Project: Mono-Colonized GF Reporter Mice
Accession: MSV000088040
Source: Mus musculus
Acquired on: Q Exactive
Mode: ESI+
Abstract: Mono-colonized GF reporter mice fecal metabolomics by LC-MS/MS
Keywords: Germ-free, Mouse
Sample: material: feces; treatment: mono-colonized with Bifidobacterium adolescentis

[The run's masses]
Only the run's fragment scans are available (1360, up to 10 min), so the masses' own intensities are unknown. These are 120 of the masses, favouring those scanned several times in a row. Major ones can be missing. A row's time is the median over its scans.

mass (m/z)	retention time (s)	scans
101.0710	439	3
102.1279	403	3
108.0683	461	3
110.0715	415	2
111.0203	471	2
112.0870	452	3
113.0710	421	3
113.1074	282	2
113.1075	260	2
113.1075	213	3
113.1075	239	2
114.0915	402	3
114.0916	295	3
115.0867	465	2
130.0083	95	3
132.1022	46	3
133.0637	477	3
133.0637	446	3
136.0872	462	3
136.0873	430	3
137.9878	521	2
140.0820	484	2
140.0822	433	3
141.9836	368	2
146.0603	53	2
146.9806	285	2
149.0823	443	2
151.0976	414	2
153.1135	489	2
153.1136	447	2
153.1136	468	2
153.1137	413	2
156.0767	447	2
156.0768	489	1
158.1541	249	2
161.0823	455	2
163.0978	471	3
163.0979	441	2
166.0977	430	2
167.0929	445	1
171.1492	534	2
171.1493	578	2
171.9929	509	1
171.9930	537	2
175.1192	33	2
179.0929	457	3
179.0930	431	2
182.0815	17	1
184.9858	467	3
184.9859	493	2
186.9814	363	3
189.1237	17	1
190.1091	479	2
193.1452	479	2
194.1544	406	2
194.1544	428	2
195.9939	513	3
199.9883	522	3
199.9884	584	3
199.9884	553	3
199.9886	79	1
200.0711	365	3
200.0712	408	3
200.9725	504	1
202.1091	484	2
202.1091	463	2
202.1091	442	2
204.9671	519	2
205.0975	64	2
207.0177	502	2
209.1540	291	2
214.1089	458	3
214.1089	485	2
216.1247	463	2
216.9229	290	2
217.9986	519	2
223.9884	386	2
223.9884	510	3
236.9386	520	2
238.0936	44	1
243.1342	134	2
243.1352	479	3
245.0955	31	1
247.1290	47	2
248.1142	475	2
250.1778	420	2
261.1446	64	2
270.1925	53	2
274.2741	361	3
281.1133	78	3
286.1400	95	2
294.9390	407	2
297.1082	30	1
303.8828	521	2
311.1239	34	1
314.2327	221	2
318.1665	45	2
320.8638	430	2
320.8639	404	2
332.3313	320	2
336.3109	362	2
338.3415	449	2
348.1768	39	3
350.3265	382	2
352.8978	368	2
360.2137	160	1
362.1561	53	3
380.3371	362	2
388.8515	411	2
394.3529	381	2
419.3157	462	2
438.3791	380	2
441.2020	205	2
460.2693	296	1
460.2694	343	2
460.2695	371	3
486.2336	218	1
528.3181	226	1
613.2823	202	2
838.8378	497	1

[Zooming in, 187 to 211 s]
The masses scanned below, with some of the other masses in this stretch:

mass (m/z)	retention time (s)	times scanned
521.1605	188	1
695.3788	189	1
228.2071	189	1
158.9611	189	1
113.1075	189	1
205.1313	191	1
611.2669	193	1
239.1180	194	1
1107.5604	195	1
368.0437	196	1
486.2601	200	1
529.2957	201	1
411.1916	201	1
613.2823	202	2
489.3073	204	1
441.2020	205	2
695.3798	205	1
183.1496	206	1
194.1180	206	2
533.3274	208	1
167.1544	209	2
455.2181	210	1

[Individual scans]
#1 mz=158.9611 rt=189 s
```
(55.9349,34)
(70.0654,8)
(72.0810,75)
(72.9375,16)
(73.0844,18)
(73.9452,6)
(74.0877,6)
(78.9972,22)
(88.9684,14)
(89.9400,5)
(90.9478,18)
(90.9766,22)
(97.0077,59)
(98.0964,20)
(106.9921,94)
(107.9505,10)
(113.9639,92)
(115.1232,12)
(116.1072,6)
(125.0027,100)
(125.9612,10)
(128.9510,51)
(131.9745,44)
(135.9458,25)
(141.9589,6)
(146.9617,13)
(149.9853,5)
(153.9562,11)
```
Reads as inorganic or metal-containing ion.

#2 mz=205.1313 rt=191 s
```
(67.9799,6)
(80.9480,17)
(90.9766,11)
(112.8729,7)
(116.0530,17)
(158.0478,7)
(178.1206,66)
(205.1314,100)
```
The ion is C10H18N2NaO+. A better scan would help confirm this.
Peaks:
178.1206: C9H17NNaO+
205.1314: C10H18N2NaO+ (precursor)

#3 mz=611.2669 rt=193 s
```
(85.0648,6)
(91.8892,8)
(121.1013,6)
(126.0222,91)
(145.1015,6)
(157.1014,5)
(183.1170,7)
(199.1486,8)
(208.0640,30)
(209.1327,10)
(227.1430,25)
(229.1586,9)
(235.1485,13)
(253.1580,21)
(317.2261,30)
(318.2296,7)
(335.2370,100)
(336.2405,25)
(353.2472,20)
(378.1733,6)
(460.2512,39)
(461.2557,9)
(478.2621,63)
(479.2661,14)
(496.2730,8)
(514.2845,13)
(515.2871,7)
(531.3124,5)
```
C26H47N2O10S2+; most likely C26H43NO10S2 as [M+NH4]+. No structure assigned. Likely class: Steroids and steroid derivatives.
Peaks:
85.0648: C5H9O+
121.1013: C9H13+
126.0222: C2H8NO3S+
145.1015: C11H13+
157.1014: C12H13+
183.1170: C14H15+
199.1486: C15H19+
208.0640: C7H14NO4S+
227.1430: C16H19O+
229.1586: C16H21O+
253.1580: C10H25N2O3S+
460.2512: C23H40O7S+•
514.2845: C26H44NO7S+
531.3124: C26H47N2O7S+

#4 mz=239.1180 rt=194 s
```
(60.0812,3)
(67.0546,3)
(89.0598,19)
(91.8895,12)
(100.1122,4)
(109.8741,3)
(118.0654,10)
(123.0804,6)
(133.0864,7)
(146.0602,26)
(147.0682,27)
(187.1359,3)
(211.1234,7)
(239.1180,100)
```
C15H15N2O+; most likely C15H14N2O as [M+H]+. No structure assigned. A better scan would help confirm this.
Peaks:
67.0546: C5H7+
118.0654: C8H8N+
123.0804: C8H11O+
146.0602: C9H8NO+
147.0682: C9H9NO+•
211.1234: C14H15N2+
239.1180: C15H15N2O+ (precursor)

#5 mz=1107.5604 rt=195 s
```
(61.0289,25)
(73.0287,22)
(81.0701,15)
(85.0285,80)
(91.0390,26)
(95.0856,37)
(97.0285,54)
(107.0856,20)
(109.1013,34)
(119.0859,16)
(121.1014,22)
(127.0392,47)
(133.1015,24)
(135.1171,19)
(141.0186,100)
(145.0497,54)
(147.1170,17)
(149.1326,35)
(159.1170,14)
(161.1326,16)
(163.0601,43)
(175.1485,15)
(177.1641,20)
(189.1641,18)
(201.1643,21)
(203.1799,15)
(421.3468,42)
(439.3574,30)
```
[M+H]+ of C53H86O24; a weak lead is CC1(C)CC2C3=CCC4C5(C)CCC(OC6OC(C(=O)O)C(O)C(O)C6OC6OC(CO)C(O)C(O)C6OC6OC(CO)C(O)C(O)C6O)C(C)(CO)C5CCC4(C)C3(C)CCC2(C)C(OC2OCC(O)C(O)C2O)C1O or something close to it. Likely class: Prenol lipids.
Peaks:
61.0289: C2H5O2+
73.0287: C3H5O2+
81.0701: C6H9+
85.0285: C4H5O2+
91.0390: C3H7O3+
95.0856: C7H11+
97.0285: C5H5O2+
107.0856: C8H11+
109.1013: C8H13+
119.0859: C9H11+
121.1014: C9H13+
127.0392: C6H7O3+
133.1015: C10H13+
135.1171: C10H15+
141.0186: C6H5O4+
145.0497: C6H9O4+
147.1170: C11H15+
149.1326: C11H17+
159.1170: C12H15+
161.1326: C12H17+
163.0601: C6H11O5+
175.1485: C13H19+
177.1641: C13H21+
189.1641: C14H21+
201.1643: C15H21+
203.1799: C15H23+
421.3468: C30H45O+
439.3574: C30H47O2+

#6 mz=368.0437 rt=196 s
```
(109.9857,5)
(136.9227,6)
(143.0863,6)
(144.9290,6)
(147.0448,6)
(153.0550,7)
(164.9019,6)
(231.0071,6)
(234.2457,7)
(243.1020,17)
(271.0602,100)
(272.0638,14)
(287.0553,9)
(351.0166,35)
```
C15H14NO8S+; most likely C15H10O8S as [M+NH4]+. No structure assigned.
Peaks:
143.0863: C11H11+
147.0448: C9H7O2+
153.0550: C8H9O3+
271.0602: C15H11O5+
287.0553: C15H11O6+
351.0166: C15H11O8S+

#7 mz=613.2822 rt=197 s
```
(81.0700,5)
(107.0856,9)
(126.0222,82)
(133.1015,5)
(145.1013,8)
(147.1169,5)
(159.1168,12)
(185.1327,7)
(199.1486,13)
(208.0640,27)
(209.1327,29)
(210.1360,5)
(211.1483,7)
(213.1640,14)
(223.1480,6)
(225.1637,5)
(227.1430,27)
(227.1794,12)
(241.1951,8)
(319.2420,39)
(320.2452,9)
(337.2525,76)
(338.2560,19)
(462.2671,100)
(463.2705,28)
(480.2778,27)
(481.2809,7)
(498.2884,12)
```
The ion is C26H49N2O10S2+. Likely class: Steroids and steroid derivatives.
Peaks:
81.0700: C6H9+
107.0856: C8H11+
126.0222: C2H8NO3S+
133.1015: C10H13+
145.1013: C11H13+
147.1169: C11H15+
159.1168: C12H15+
185.1327: C14H17+
199.1486: C15H19+
208.0640: C7H14NO4S+
211.1483: C16H19+
213.1640: C16H21+
225.1637: C17H21+
227.1430: C16H19O+
227.1794: C17H23+
241.1951: C18H25+

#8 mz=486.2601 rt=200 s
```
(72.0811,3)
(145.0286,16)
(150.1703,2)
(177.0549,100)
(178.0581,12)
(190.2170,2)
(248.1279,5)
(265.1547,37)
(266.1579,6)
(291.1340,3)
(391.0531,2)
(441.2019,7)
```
Formula candidates: C26H36N3O6+ 0.39.

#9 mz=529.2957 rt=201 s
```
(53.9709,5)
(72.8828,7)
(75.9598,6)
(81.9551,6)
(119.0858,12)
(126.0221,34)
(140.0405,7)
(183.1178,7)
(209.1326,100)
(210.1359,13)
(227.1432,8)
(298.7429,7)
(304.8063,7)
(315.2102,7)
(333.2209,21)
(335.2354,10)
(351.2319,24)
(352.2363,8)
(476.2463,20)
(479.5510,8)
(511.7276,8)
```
C26H45N2O7S+; most likely C26H41NO7S as [M+NH4]+. No structure assigned. Likely class: Steroids and steroid derivatives.
Ranked candidates for C26H41NO7S [M+NH4]+:
CC(CCC(=O)NCCS(=O)(=O)O)C1CCC2C3C(=O)CC4CC(=O)CCC4(C)C3CC(O)C12C (in silico), p=0.11
none of these, p=0.89
Peaks:
119.0858: C9H11+
126.0221: C2H8NO3S+
183.1178: C14H15+
227.1432: C16H19O+
335.2354: C16H35N2O3S+
476.2463: C26H38NO5S+

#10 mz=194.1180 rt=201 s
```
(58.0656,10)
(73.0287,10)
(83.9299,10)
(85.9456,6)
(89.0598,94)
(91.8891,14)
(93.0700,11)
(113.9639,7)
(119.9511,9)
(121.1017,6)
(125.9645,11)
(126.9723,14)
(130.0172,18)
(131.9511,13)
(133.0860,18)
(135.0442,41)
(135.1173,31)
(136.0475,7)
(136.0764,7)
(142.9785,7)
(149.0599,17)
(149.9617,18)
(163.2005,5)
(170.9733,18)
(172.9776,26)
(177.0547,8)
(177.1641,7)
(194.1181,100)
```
Best ion formula, uncertain: C11H16NO2+. A better scan would help confirm this.
Ranked candidates:
(3-carboxyphenyl)methyl-trimethylazanium, C[N+](C)(C)Cc1cccc(C(=O)O)c1 as [M]+, p=0.24
(4-carboxyphenyl)methyl-trimethylazanium, C[N+](C)(C)Cc1ccc(C(=O)O)cc1 as [M]+, p=0.13
1,3-Benzodioxolylbutanamine, CCC(N)Cc1ccc2c(c1)OCO2 as [M+H]+, p=0.05
none of these, p=0.58
Peaks:
58.0656: C3H8N+
73.0287: C3H5O2+
93.0700: C7H9+
121.1017: C9H13+
135.0442: C8H7O2+
135.1173: C10H15+
136.0764: C8H10NO+
149.0599: C9H9O2+
194.1181: C11H16NO2+ (precursor)

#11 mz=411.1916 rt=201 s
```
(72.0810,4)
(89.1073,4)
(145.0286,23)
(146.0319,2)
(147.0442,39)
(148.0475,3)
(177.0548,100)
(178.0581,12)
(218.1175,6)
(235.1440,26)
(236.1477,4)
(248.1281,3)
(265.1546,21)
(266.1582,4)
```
Likely COc1cc(C=CC(=O)NCCCCNC(=O)C=Cc2ccc(O)cc2)ccc1O (C23H26N2O5, [M+H]+). Likely class: Cinnamic acids and derivatives.
Ranked candidates for C23H26N2O5 [M+H]+:
COc1cc(C=CC(=O)NCCCCNC(=O)C=Cc2ccc(O)cc2)ccc1O, p=0.72
Coumaroyl feruloylputrescine, COc1cc(C=CC(=O)N(CCCCN)C(=O)C=Cc2ccc(O)cc2)ccc1O, p=0.04
none of these, p=0.24
Peaks:
89.1073: C4H13N2+
145.0286: C9H5O2+
147.0442: C9H7O2+ coumaroyl acylium
177.0548: C10H9O3+ feruloyl acylium
218.1175: C13H16NO2+ from *CCCCNC(=O)C=Cc1ccc(O)cc1
235.1440: C13H19N2O2+ from *NCCCCNC(=O)C=Cc1ccc(O)cc1
265.1546: C14H21N2O3+

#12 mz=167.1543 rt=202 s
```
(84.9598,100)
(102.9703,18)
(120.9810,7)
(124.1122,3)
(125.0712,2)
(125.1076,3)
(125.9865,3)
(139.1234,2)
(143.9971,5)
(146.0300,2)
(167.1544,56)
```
Best ion formula, uncertain: C10H19N2+. This spectrum alone may not be enough to confirm it. Much of the strong signal is not assigned to this ion.

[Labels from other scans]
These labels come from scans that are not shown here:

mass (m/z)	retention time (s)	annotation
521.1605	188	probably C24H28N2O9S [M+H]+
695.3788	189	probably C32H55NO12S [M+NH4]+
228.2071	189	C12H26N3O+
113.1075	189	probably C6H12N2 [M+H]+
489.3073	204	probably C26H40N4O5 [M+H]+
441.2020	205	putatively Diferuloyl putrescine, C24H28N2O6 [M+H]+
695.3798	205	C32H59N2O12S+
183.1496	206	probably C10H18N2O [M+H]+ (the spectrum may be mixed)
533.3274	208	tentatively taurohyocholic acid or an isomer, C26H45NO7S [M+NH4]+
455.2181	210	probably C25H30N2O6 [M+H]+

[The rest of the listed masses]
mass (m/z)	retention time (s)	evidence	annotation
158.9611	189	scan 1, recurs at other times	probably an inorganic or metal-containing ion (perhaps background, or a peak's tail)
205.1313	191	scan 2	probably C10H18N2NaO+
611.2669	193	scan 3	probably C26H43NO10S2 [M+NH4]+
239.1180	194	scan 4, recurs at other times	probably C15H14N2O [M+H]+ (perhaps background, or a peak's tail)
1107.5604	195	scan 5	tentatively CC1(C)CC2C3=CCC4C5(C)CCC(OC6OC(C(=O)O)C(O)C(O)C6OC6OC(CO)C(O)C(O)C6OC6OC(CO)C(O)C(O)C6O)C(C)(CO)C5CCC4(C)C3(C)CCC2(C)C(OC2OCC(O)C(O)C2O)C1O or an isomer, C53H86O24 [M+H]+
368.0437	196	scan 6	probably C15H10O8S [M+NH4]+
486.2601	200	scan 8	unlabelled
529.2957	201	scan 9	probably C26H41NO7S [M+NH4]+
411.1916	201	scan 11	likely COc1cc(C=CC(=O)NCCCCNC(=O)C=Cc2ccc(O)cc2)ccc1O, C23H26N2O5 [M+H]+
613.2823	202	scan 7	C26H49N2O10S2+
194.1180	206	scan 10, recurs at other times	tentatively C11H16NO2+ (perhaps background, or a peak's tail)
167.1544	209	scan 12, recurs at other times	tentatively C10H19N2+ (the spectrum may be mixed) (perhaps background, or a peak's tail)